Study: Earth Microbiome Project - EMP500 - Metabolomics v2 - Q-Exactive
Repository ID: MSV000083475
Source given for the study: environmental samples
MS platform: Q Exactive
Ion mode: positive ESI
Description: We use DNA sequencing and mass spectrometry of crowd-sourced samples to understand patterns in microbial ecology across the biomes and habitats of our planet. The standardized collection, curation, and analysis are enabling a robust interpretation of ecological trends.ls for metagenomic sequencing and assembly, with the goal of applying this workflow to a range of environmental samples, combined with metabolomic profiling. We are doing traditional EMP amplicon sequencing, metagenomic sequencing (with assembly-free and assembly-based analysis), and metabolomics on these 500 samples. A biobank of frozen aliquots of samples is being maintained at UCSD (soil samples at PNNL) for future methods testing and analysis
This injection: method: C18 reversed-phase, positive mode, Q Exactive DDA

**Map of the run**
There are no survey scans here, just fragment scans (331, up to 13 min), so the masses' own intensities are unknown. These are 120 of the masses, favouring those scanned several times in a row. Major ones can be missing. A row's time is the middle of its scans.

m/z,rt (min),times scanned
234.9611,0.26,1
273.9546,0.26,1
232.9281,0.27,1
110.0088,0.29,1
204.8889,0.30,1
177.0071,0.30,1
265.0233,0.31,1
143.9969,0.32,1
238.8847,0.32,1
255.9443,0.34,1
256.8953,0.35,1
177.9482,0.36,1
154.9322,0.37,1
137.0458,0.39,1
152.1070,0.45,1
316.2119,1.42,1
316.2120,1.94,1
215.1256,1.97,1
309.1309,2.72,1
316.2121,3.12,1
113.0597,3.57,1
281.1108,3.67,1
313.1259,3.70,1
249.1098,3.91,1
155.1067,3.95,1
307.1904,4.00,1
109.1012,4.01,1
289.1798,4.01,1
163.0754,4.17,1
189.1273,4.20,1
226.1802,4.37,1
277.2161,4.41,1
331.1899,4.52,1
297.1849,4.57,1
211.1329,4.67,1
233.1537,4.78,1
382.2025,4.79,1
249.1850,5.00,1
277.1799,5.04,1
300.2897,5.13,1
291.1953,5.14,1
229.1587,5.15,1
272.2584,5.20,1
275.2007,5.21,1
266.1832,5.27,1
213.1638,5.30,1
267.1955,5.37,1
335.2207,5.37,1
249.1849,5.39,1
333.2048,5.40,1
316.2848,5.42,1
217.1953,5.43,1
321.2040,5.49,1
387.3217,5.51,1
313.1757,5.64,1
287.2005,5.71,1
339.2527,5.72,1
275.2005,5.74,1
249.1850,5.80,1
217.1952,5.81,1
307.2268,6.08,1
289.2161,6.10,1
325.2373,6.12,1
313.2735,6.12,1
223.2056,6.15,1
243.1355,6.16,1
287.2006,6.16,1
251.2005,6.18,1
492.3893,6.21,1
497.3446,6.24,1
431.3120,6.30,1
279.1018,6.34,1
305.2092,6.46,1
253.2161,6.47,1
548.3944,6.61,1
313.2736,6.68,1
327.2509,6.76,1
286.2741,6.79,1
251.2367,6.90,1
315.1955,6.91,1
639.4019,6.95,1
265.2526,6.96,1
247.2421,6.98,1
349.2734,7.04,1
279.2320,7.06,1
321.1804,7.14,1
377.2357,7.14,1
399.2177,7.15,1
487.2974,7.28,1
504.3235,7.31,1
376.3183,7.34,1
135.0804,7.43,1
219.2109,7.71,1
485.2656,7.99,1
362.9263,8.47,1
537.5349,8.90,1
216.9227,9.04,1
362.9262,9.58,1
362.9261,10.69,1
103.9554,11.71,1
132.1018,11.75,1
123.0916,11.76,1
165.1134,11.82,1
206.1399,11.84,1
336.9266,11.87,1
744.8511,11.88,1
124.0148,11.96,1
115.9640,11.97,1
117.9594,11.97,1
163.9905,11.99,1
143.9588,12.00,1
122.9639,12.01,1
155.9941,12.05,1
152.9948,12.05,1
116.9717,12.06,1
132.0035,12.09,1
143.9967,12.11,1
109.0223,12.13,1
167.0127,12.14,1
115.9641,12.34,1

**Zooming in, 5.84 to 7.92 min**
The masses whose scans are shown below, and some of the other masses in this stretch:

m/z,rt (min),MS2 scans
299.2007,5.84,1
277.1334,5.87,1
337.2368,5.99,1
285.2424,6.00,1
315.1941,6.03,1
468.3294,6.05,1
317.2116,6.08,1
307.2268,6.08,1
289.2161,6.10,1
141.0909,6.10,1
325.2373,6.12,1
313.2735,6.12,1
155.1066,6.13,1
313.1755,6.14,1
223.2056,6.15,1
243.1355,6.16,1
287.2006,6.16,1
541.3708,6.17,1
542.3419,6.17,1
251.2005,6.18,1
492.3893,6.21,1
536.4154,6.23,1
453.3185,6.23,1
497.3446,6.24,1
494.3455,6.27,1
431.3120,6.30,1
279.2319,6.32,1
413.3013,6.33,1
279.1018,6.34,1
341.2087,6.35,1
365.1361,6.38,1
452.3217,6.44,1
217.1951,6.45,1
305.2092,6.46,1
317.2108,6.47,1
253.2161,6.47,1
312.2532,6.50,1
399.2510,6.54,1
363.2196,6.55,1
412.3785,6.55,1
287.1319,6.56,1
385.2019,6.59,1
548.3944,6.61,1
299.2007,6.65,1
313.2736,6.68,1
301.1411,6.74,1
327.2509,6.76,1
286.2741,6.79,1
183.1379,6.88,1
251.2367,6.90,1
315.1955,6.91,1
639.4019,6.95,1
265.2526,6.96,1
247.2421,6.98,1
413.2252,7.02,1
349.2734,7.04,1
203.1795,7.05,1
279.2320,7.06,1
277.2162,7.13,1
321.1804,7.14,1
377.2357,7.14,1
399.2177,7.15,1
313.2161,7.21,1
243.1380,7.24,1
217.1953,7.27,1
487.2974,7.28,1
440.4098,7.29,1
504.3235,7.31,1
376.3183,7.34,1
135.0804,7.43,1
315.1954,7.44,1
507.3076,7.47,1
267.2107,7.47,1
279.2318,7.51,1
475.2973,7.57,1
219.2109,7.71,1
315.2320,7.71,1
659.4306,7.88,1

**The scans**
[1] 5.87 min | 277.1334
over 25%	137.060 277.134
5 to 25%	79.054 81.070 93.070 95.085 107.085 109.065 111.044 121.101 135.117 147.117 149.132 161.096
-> Low-mass fragments fit 149.132 C11H17+, 147.117 C11H15+, 135.117 C10H15+, 121.101 C9H13+, 109.065 C7H9O+, 107.085 C8H11+, 95.085 C7H11+, 93.070 C7H9+, 81.070 C6H9+, 79.054 C6H7+.

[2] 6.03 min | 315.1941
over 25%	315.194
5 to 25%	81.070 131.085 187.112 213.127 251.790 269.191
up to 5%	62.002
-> The ion is C18H28NaO3+. Another ion of the same compound would help confirm this. (p = 0.90).
Peak formulas, by exact mass: 81.070 C6H9+; 131.085 C10H11+; 187.112 C13H15O+; 213.127 C15H17O+; 315.194 C18H28NaO3+ (precursor)

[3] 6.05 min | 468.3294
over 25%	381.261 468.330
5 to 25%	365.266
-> Tentative composition C24H47NNaO6+. This scan alone may not settle the call. (p = 0.77).
Peak formulas, by exact mass: 365.266 C20H38NaO4+; 381.261 C20H38NaO5+ (loss of C4H9NO); 468.330 C24H47NNaO6+ (precursor)

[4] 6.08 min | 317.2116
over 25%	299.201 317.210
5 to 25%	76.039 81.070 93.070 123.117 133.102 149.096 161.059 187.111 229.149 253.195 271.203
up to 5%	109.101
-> C20H29O3+; most likely C20H28O3 as [M+H]+. No structure assigned. (p = 0.72).
Peak formulas, by exact mass: 81.070 C6H9+; 93.070 C7H9+; 109.101 C8H13+; 123.117 C9H15+; 133.102 C10H13+; 149.096 C10H13O+; 161.059 C10H9O2+; 187.111 C13H15O+; 253.195 C19H25+ (loss of CH2O2 + H2O); 299.201 C20H27O2+ (loss of H2O); 317.210 C20H29O3+ (precursor)

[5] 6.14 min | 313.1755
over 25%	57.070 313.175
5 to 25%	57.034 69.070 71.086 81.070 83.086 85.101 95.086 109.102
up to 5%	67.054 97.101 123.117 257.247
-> Low-mass fragments fit 123.117 C9H15+, 109.102 C8H13+, 97.101 C7H13+, 95.086 C7H11+, 85.101 C6H13+, 83.086 C6H11+, 81.070 C6H9+, 71.086 C5H11+, 69.070 C5H9+, 67.054 C5H7+, 57.034 C3H5O+.

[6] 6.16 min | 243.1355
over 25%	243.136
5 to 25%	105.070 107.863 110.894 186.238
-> Tentative composition C14H20NaO2+.

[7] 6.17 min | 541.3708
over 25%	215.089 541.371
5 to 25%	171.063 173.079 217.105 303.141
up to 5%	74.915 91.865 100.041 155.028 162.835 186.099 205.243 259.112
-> Tentative composition C28H54NaO8+. (p = 0.61).
Peak formulas, by exact mass: 171.063 C6H12NaO4+; 173.079 C6H14NaO4+; 215.089 C8H16NaO5+; 217.105 C8H18NaO5+; 303.141 C12H24NaO7+; 541.371 C28H54NaO8+ (precursor)

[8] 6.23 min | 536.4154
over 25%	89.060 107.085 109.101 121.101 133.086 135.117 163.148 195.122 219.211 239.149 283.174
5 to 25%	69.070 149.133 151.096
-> C28H58NO8+; most likely C28H54O8 as [M+NH4]+. No structure assigned. (p = 0.76).
Peak formulas, by exact mass: 69.070 C5H9+; 107.085 C8H11+; 109.101 C8H13+; 121.101 C9H13+; 135.117 C10H15+; 149.133 C11H17+; 151.096 C6H15O4+; 163.148 C12H19+; 195.122 C8H19O5+; 219.211 C16H27+; 239.149 C10H23O6+; 283.174 C12H27O7+

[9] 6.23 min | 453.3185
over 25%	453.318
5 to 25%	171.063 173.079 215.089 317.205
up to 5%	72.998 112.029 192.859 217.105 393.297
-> Tentative composition C24H46NaO6+. (p = 0.64).
Peak formulas, by exact mass: 171.063 C6H12NaO4+; 173.079 C6H14NaO4+; 215.089 C8H16NaO5+; 217.105 C8H18NaO5+; 393.297 C22H42NaO4+ (loss of C2H4O2); 453.318 C24H46NaO6+ (precursor)

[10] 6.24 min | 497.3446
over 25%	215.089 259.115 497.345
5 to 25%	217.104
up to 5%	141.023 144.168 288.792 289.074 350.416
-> Tentative composition C26H50NaO7+. (p = 0.64).
Peak formulas, by exact mass: 215.089 C8H16NaO5+; 217.104 C8H18NaO5+; 259.115 C10H20NaO6+; 497.345 C26H50NaO7+ (precursor)

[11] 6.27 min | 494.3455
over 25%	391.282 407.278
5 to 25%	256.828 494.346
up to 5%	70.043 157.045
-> Tentative composition C26H49NNaO6+. This scan alone may not settle the call. (p = 0.78).
Peak formulas, by exact mass: 391.282 C22H40NaO4+; 407.278 C24H39O5+; 494.346 C26H49NNaO6+ (precursor)

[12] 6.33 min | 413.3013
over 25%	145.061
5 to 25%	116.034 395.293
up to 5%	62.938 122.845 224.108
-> The ion is C22H41N2O5+. Another ion of the same compound would help confirm this. (p = 0.92).
Peak formulas, by exact mass: 116.034 C4H6NO3+; 145.061 C5H9N2O3+

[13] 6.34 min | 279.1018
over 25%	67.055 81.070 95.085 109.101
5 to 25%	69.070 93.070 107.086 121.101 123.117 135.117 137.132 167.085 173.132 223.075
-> Tentative composition C18H15O3+. (p = 0.76).
Peak formulas, by exact mass: 67.055 C5H7+; 81.070 C6H9+; 93.070 C7H9+; 167.085 C13H11+; 223.075 C15H11O2+ (loss of C3H4O)

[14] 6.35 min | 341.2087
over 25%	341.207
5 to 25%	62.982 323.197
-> C20H30NaO3+; most likely C20H30O3 as [M+Na]+. No structure assigned. Another ion of the same compound would help confirm this. (p = 0.88).
Peak formulas, by exact mass: 323.197 C20H28NaO2+ (loss of H2O); 341.207 C20H30NaO3+ (precursor)

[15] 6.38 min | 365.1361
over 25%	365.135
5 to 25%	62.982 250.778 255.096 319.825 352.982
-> Tentative composition C20H22NaO5+. Another ion of the same compound would help confirm this.

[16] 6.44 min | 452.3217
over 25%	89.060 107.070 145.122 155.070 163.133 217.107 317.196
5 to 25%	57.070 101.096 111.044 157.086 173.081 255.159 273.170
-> [M+NH4]+ of C22H42O8, probably Bis[2-(2-butoxyethoxy)ethyl] hexandioate, CCCCOCCOCCOC(=O)CCCCC(=O)OCCOCCOCCCC. (p = 0.71).
Structure candidates for C22H42O8 [M+NH4]+, most likely first: Bis[2-(2-butoxyethoxy)ethyl] hexandioate, CCCCOCCOCCOC(=O)CCCCC(=O)OCCOCCOCCCC: 71%; bis[2-(2-butoxyethoxy)ethyl] 2-propylpropanedioate, CCCCOCCOCCOC(=O)C(CCC)C(=O)OCCOCCOCCCC: 3%; not listed: 26%
Peak formulas, by exact mass: 57.070 C4H9+ (piece *CCCC); 89.060 C4H9O2+; 101.096 C6H13O+ (piece *CCOCCCC); 107.070 C4H11O3+; 111.044 C6H7O2+; 145.122 C8H17O2+ (piece *CCOCCOCCCC); 155.070 C8H11O3+; 157.086 C8H13O3+; 163.133 C8H19O3+ (piece *OCCOCCOCCCC); 173.081 C8H13O4+; 217.107 C10H17O5+

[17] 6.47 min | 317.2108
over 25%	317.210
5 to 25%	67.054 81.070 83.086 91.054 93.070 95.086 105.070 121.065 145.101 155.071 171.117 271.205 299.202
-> The ion is C20H29O3+. (p = 1.00).
Structure candidates, most likely first: 15-deoxy-PGJ2, CCCCCC=CC=C1C(=O)C=CC1CC=CCCCC(=O)O as [M+H]+: 44%; prostaglandin J2, CCCCCC(O)C=CC1=C(C=CCCCCC(=O)O)CCC1=O as [M+H-H2O]+: 7%; Cafestol, CC12CCc3occc3C1CCC13CC(CCC12)C(O)(CO)C3 as [M+H]+: 4%; 15-deoxy-Delta(12,14)-prostaglandin A2, CCCCCC=CC=C1C=CC(=O)C1CC=CCCCC(=O)O as [M+H]+: 4%; not listed: 41%
Peak formulas, by exact mass: 67.054 C5H7+; 81.070 C6H9+; 83.086 C6H11+; 91.054 C7H7+; 93.070 C7H9+; 95.086 C7H11+; 105.070 C8H9+; 121.065 C8H9O+; 145.101 C11H13+; 155.071 C8H11O3+; 171.117 C13H15+; 317.210 C20H29O3+ (precursor)

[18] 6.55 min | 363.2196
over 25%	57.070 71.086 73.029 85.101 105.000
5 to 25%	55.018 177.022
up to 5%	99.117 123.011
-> Tentative composition C18H35O5S+. (p = 0.80).
Structure candidates for C18H34O5S [M+H]+, most likely first: CCCCCCCCCCCCOC(=O)CCS(=O)CCC(=O)O (in silico): 17%; not listed: 83%
Peak formulas, by exact mass: 55.018 C3H3O+; 57.070 C4H9+; 71.086 C5H11+; 73.029 C3H5O2+; 85.101 C6H13+; 99.117 C7H15+; 105.000 C3H5O2S+; 177.022 C6H9O4S+

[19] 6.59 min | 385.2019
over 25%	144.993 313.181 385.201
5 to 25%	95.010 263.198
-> Tentative composition C18H34NaO5S+. (p = 0.71).
Structure candidates for C18H34O5S [M+Na]+, most likely first: CCCCCCCCCCCCOC(=O)CCS(=O)CCC(=O)O (in silico): 13%; not listed: 87%
Peak formulas, by exact mass: 95.010 C3H4NaO2+; 144.993 C3H6NaO3S+; 263.198 C15H28NaO2+; 313.181 C15H30NaO3S+ (loss of C3H4O2); 385.201 C18H34NaO5S+ (precursor)

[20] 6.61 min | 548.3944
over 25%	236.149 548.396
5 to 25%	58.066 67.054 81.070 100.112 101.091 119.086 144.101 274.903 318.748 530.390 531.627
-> Level 3: LDGTS 22:5 | C32H53NO6 | [M+H]+.
Peak formulas, by exact mass: 58.066 C3H8N+; 67.054 C5H7+; 81.070 C6H9+; 100.112 C6H14N+; 119.086 C9H11+; 144.101 C7H14NO2+; 236.149 C10H22NO5+; 548.396 C32H54NO6+ (precursor)

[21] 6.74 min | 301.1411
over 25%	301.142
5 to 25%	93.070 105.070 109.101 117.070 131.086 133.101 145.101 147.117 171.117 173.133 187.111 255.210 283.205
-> C16H22NaO4+; most likely C16H22O4 as [M+Na]+. No structure assigned. This scan alone may not settle the call. (p = 0.77).
Peak formulas, by exact mass: 93.070 C7H9+; 105.070 C8H9+; 109.101 C8H13+; 117.070 C9H9+; 131.086 C10H11+; 133.101 C10H13+; 145.101 C11H13+; 147.117 C11H15+; 171.117 C13H15+; 173.133 C13H17+; 187.111 C13H15O+; 301.142 C16H22NaO4+ (precursor)

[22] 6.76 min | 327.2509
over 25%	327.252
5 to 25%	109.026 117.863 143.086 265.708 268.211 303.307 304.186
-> The ion is C17H36NaO4+. Another ion of the same compound would help confirm this.

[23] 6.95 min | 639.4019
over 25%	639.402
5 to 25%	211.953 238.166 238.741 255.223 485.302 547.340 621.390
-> Tentatively Fucoxanthinol, CC(C=C=C1C(C)(C)CC(O)CC1(C)O)=CC=CC(C)=CC=CC=C(C)C=CC=C(C)C(=O)CC12OC1(C)CC(O)CC2(C)C (C40H56O5, [M+Na]+). Another ion of the same compound would help confirm this. (p = 0.52).
Peak formulas, by exact mass: 485.302 C31H42NaO3+; 547.340 C33H48NaO5+ (loss of C7H8); 621.390 C40H54NaO4+ (loss of H2O); 639.402 C40H56NaO5+ (precursor)

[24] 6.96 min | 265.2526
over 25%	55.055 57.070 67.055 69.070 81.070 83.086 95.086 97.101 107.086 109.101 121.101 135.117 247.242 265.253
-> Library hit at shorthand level: FA 18:1 | C18H34O2 | [M+H-H2O]+.
Peak formulas, by exact mass: 55.055 C4H7+; 57.070 C4H9+; 67.055 C5H7+; 69.070 C5H9+; 81.070 C6H9+; 83.086 C6H11+; 95.086 C7H11+; 97.101 C7H13+; 107.086 C8H11+; 109.101 C8H13+; 121.101 C9H13+; 135.117 C10H15+; 247.242 C18H31+ (loss of H2O); 265.253 C18H33O+ (precursor)

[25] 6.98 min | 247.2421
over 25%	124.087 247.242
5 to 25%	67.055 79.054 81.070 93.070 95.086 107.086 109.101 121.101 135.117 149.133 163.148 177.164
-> Comes out with scan 24, and together they fit one molecule, C18H34O2, as [M+H-H2O]+ there and [M+H-2H2O]+ here. That would make the ion C18H31+.
Structure candidates, most likely first: octadeca-7,9,12-trien-6-ol, CCCCCC=CCC=CC=CC(O)CCCCC as [M+H-H2O]+: 16%; octadeca-9,12,15-trien-8-ol, CCC=CCC=CCC=CC(O)CCCCCCC as [M+H-H2O]+: 8%; octadeca-3,6,9,12-tetraene, CCC=CCC=CCC=CCC=CCCCCC as [M+H]+: 6%; not listed: 70%
Peak formulas, by exact mass: 67.055 C5H7+; 79.054 C6H7+; 81.070 C6H9+; 93.070 C7H9+; 95.086 C7H11+; 107.086 C8H11+; 109.101 C8H13+; 121.101 C9H13+; 135.117 C10H15+; 149.133 C11H17+ (loss of C7H14); 163.148 C12H19+ (loss of C6H12); 177.164 C13H21+ (loss of C5H10); 247.242 C18H31+ (precursor)

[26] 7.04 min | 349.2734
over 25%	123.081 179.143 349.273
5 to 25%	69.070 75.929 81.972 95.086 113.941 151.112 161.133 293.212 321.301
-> C22H37O3+; most likely C22H36O3 as [M+H]+. No structure assigned. (p = 0.77).
Structure candidates for C22H36O3 [M+H]+, most likely first: 12,15-Epoxy-13,14-dimethyleicosa-10,12,14-trienoic acid, CCCCCc1oc(C=CCCCCCCCCC(=O)O)c(C)c1C: 38%; not listed: 62%
Peak formulas, by exact mass: 69.070 C5H9+; 95.086 C7H11+; 123.081 C8H11O+; 151.112 C10H15O+; 161.133 C12H17+; 179.143 C12H19O+; 293.212 C18H29O3+ (loss of C4H8); 349.273 C22H37O3+ (precursor)

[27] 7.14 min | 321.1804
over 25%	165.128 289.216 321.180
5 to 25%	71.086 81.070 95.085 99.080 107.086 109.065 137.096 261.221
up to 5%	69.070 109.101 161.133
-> Low-mass fragments fit 165.128 C11H17O+, 137.096 C9H13O+, 109.101 C8H13+, 109.065 C7H9O+, 107.086 C8H11+, 99.080 C6H11O+, 95.085 C7H11+, 81.070 C6H9+, 71.086 C5H11+, 69.070 C5H9+.

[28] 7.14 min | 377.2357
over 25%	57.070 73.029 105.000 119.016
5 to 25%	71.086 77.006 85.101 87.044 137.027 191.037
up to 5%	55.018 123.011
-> C19H37O5S+; most likely C19H36O5S as [M+H]+. No structure assigned. (p = 0.89).
Peak formulas, by exact mass: 55.018 C3H3O+; 57.070 C4H9+; 71.086 C5H11+; 73.029 C3H5O2+; 77.006 C2H5OS+; 85.101 C6H13+; 87.044 C4H7O2+; 105.000 C3H5O2S+; 119.016 C4H7O2S+; 137.027 C4H9O3S+; 191.037 C7H11O4S+

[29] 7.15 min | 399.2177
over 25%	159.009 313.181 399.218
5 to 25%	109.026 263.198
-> Appears at about the same time as scan 28, and together they fit one molecule, C19H36O5S, as [M+H]+ there and [M+Na]+ here. So this ion is probably C19H36NaO5S+.
Peak formulas, by exact mass: 109.026 C4H6NaO2+; 263.198 C15H28NaO2+; 313.181 C15H30NaO3S+ (loss of C4H6O2); 399.218 C19H36NaO5S+ (precursor)

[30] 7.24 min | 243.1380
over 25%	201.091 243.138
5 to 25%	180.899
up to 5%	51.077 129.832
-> C16H19O2+; most likely C16H18O2 as [M+H]+. No structure assigned. (p = 0.76).
Peak formulas, by exact mass: 201.091 C13H13O2+ (loss of C3H6); 243.138 C16H19O2+ (precursor)

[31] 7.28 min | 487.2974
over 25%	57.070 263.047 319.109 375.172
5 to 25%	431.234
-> Tentatively CC(C)(C)c1cc2c(c(C(C)(C)C)c1)OP(=O)(O)Oc1c(cc(C(C)(C)C)cc1C(C)(C)C)C2 (C29H43O4P, [M+H]+). (p = 0.54).
Structure candidates for C29H43O4P [M+H]+, most likely first: CC(C)(C)c1cc2c(c(C(C)(C)C)c1)OP(=O)(O)Oc1c(cc(C(C)(C)C)cc1C(C)(C)C)C2: 54%; CC(C)(C)c1ccc2c(C(C)(C)C)c1Cc1c(C(C)(C)C)ccc(c1C(C)(C)C)OP(=O)(O)O2: 4%; COP1(=O)Oc2c(cc(C(C)(C)C)cc2C(C)(C)C)-c2cc(C(C)(C)C)cc(C(C)(C)C)c2O1: 4%; CC(C)(C)c1cc2c(c(C(C)(C)C)c1)Cc1c(cc(C(C)(C)C)cc1C(C)(C)C)OP(=O)(O)O2: 4%; not listed: 34%
Peak formulas, by exact mass: 57.070 C4H9+; 263.047 C13H12O4P+; 319.109 C17H20O4P+; 375.172 C21H28O4P+; 431.234 C25H36O4P+ (loss of C4H8)

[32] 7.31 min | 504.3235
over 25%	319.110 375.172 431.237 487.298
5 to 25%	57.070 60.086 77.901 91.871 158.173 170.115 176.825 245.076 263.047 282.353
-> Elutes with scan 31, and the two masses fit one molecule, C29H43O4P, as [M+H]+ there and [M+NH4]+ here. Tentatively CC(C)(C)c1cc2c(c(C(C)(C)C)c1)OP(=O)(O)Oc1c(cc(C(C)(C)C)cc1C(C)(C)C)C2 (C29H43O4P, [M+NH4]+). (p = 0.61).
Structure candidates for C29H43O4P [M+NH4]+, most likely first: CC(C)(C)c1cc2c(c(C(C)(C)C)c1)OP(=O)(O)Oc1c(cc(C(C)(C)C)cc1C(C)(C)C)C2: 61%; not listed: 39%
Peak formulas, by exact mass: 57.070 C4H9+; 263.047 C13H12O4P+; 319.110 C17H20O4P+; 375.172 C21H28O4P+; 487.298 C29H44O4P+ (loss of NH3)

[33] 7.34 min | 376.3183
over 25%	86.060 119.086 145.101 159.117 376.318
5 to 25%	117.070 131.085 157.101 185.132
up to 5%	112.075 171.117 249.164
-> Low-mass fragments fit 159.117 C12H15+, 157.101 C12H13+, 145.101 C11H13+, 131.085 C10H11+, 119.086 C9H11+, 117.070 C9H9+, 86.060 C4H8NO+.

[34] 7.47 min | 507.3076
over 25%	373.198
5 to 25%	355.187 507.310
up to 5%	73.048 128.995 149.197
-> Ranked ion formulas (unconfirmed): C25H48O8P+ 0.19.

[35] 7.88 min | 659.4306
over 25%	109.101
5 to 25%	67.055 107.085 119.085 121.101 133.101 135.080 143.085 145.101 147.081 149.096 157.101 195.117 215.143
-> Neutral formula C42H58O6 ([M+H]+); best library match Fucoxanthin, SMILES CC(=O)OC1CC(C)(C)C(=C=CC(C)=CC=CC(C)=CC=CC=C(C)C=CC=C(C)C(=O)CC23OC2(C)CC(O)CC3(C)C)C(C)(O)C1. Regioisomers cannot be ruled out by MS2.
Peak formulas, by exact mass: 67.055 C5H7+; 107.085 C8H11+; 109.101 C8H13+; 119.085 C9H11+; 121.101 C9H13+; 133.101 C10H13+; 135.080 C9H11O+; 143.085 C11H11+; 145.101 C11H13+; 147.081 C10H11O+; 149.096 C10H13O+; 157.101 C12H13+; 195.117 C15H15+; 215.143 C15H19O+

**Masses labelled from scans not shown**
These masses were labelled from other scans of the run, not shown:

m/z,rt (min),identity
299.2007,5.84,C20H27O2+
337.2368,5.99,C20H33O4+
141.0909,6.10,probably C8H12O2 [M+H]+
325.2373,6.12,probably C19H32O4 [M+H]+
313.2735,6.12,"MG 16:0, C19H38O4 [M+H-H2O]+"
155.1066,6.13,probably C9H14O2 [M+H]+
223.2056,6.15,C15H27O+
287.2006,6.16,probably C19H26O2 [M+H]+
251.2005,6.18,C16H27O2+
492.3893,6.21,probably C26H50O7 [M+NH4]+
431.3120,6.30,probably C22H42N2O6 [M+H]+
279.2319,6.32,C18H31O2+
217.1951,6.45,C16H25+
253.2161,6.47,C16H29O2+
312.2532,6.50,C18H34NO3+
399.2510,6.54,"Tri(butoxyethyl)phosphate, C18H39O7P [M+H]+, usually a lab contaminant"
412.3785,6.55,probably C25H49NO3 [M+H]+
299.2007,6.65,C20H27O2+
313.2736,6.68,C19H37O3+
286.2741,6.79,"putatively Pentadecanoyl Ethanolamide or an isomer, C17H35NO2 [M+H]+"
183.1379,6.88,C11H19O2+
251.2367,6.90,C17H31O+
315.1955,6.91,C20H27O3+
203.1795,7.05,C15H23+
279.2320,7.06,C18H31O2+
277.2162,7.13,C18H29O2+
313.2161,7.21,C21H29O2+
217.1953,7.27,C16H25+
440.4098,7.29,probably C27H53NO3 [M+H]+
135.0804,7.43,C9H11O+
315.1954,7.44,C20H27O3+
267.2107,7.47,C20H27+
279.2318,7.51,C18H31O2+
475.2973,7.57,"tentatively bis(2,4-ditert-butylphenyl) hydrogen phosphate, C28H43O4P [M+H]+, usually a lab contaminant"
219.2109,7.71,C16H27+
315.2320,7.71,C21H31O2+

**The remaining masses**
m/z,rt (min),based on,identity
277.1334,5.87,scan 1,unassigned
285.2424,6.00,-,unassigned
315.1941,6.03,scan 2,probably C18H28NaO3+
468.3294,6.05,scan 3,tentatively C24H47NNaO6+
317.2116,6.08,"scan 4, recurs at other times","probably C20H28O3 [M+H]+ (perhaps background, or a peak's tail)"
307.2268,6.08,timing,probably [M+H-H2O]+ of the molecule that gives 325.2373 (C19H32O4)
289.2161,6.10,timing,probably [M+H-2H2O]+ of the molecule that gives 325.2373 (C19H32O4)
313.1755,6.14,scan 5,unassigned
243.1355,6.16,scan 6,tentatively C14H20NaO2+
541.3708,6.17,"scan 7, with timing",probably [M+Na]+ of the molecule that gives 536.4154 (C28H54O8)
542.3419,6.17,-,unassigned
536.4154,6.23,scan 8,probably C28H54O8 [M+NH4]+
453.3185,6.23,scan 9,tentatively C24H46NaO6+
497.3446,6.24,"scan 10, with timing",probably [M+Na]+ of the molecule that gives 492.3893 (C26H50O7)
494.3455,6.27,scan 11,tentatively C26H49NNaO6+
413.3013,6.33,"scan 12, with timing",probably [M+H-H2O]+ of the molecule that gives 431.3120 (C22H42N2O6)
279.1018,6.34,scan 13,tentatively C18H15O3+
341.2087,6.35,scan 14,probably C20H30O3 [M+Na]+
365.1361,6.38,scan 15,tentatively C20H22NaO5+
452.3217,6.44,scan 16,"likely Bis[2-(2-butoxyethoxy)ethyl] hexandioate, C22H42O8 [M+NH4]+, usually a lab contaminant"
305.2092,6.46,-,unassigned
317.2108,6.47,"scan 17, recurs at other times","C20H29O3+ (perhaps background, or a peak's tail)"
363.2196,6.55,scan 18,tentatively C18H35O5S+
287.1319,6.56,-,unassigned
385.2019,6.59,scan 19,tentatively C18H34NaO5S+
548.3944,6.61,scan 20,"LDGTS 22:5, C32H53NO6 [M+H]+"
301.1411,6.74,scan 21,probably C16H22O4 [M+Na]+
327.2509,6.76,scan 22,probably C17H36NaO4+
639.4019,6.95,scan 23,"tentatively Fucoxanthinol, C40H56O5 [M+Na]+"
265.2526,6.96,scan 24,"putatively FA 18:1, C18H34O2 [M+H-H2O]+"
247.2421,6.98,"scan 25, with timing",probably [M+H-2H2O]+ of the molecule that gives 265.2526 (putatively FA 18:1)
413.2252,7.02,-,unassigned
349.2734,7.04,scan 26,probably C22H36O3 [M+H]+
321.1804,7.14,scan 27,unassigned
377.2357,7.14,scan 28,probably C19H36O5S [M+H]+
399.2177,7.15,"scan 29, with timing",probably [M+Na]+ of the molecule that gives 377.2357 (C19H36O5S)
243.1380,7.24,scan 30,probably C16H18O2 [M+H]+
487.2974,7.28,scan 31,"tentatively CC(C)(C)c1cc2c(c(C(C)(C)C)c1)OP(=O)(O)Oc1c(cc(C(C)(C)C)cc1C(C)(C)C)C2, C29H43O4P [M+H]+, usually a lab contaminant"
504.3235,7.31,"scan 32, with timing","probably [M+NH4]+ of the molecule that gives 487.2974 (C29H43O4P), usually a lab contaminant"
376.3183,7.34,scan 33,unassigned
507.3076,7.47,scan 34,unassigned
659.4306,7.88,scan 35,"putatively Fucoxanthin, C42H58O6 [M+H]+"

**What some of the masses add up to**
- At 6.12 min, 3 masses probably come from one molecule, C19H32O4: 325.2373 [M+H]+, 307.2268 [M+H-H2O]+ and 289.2161 [M+H-2H2O]+.
- At 6.21 min, 2 masses probably come from one molecule, C26H50O7: 492.3893 [M+NH4]+ and 497.3446 [M+Na]+.
- At 6.23 min, 2 masses probably come from one molecule, C28H54O8: 536.4154 [M+NH4]+ and 541.3708 [M+Na]+.
- At 6.30 min, 2 masses probably come from one molecule, C22H42N2O6: 431.3120 [M+H]+ and 413.3013 [M+H-H2O]+.
- At 6.96 min, 2 masses probably come from one molecule, putatively FA 18:1 (C18H34O2): 265.2526 [M+H-H2O]+ and 247.2421 [M+H-2H2O]+.
- At 7.14 min, 2 masses probably come from one molecule, C19H36O5S: 377.2357 [M+H]+ and 399.2177 [M+Na]+.
- At 7.28 min, 2 masses probably come from one molecule, tentatively CC(C)(C)c1cc2c(c(C(C)(C)C)c1)OP(=O)(O)Oc1c(cc(C(C)(C)C)cc1C(C)(C)C)C2 (C29H43O4P), usually a lab contaminant: 487.2974 [M+H]+ and 504.3235 [M+NH4]+.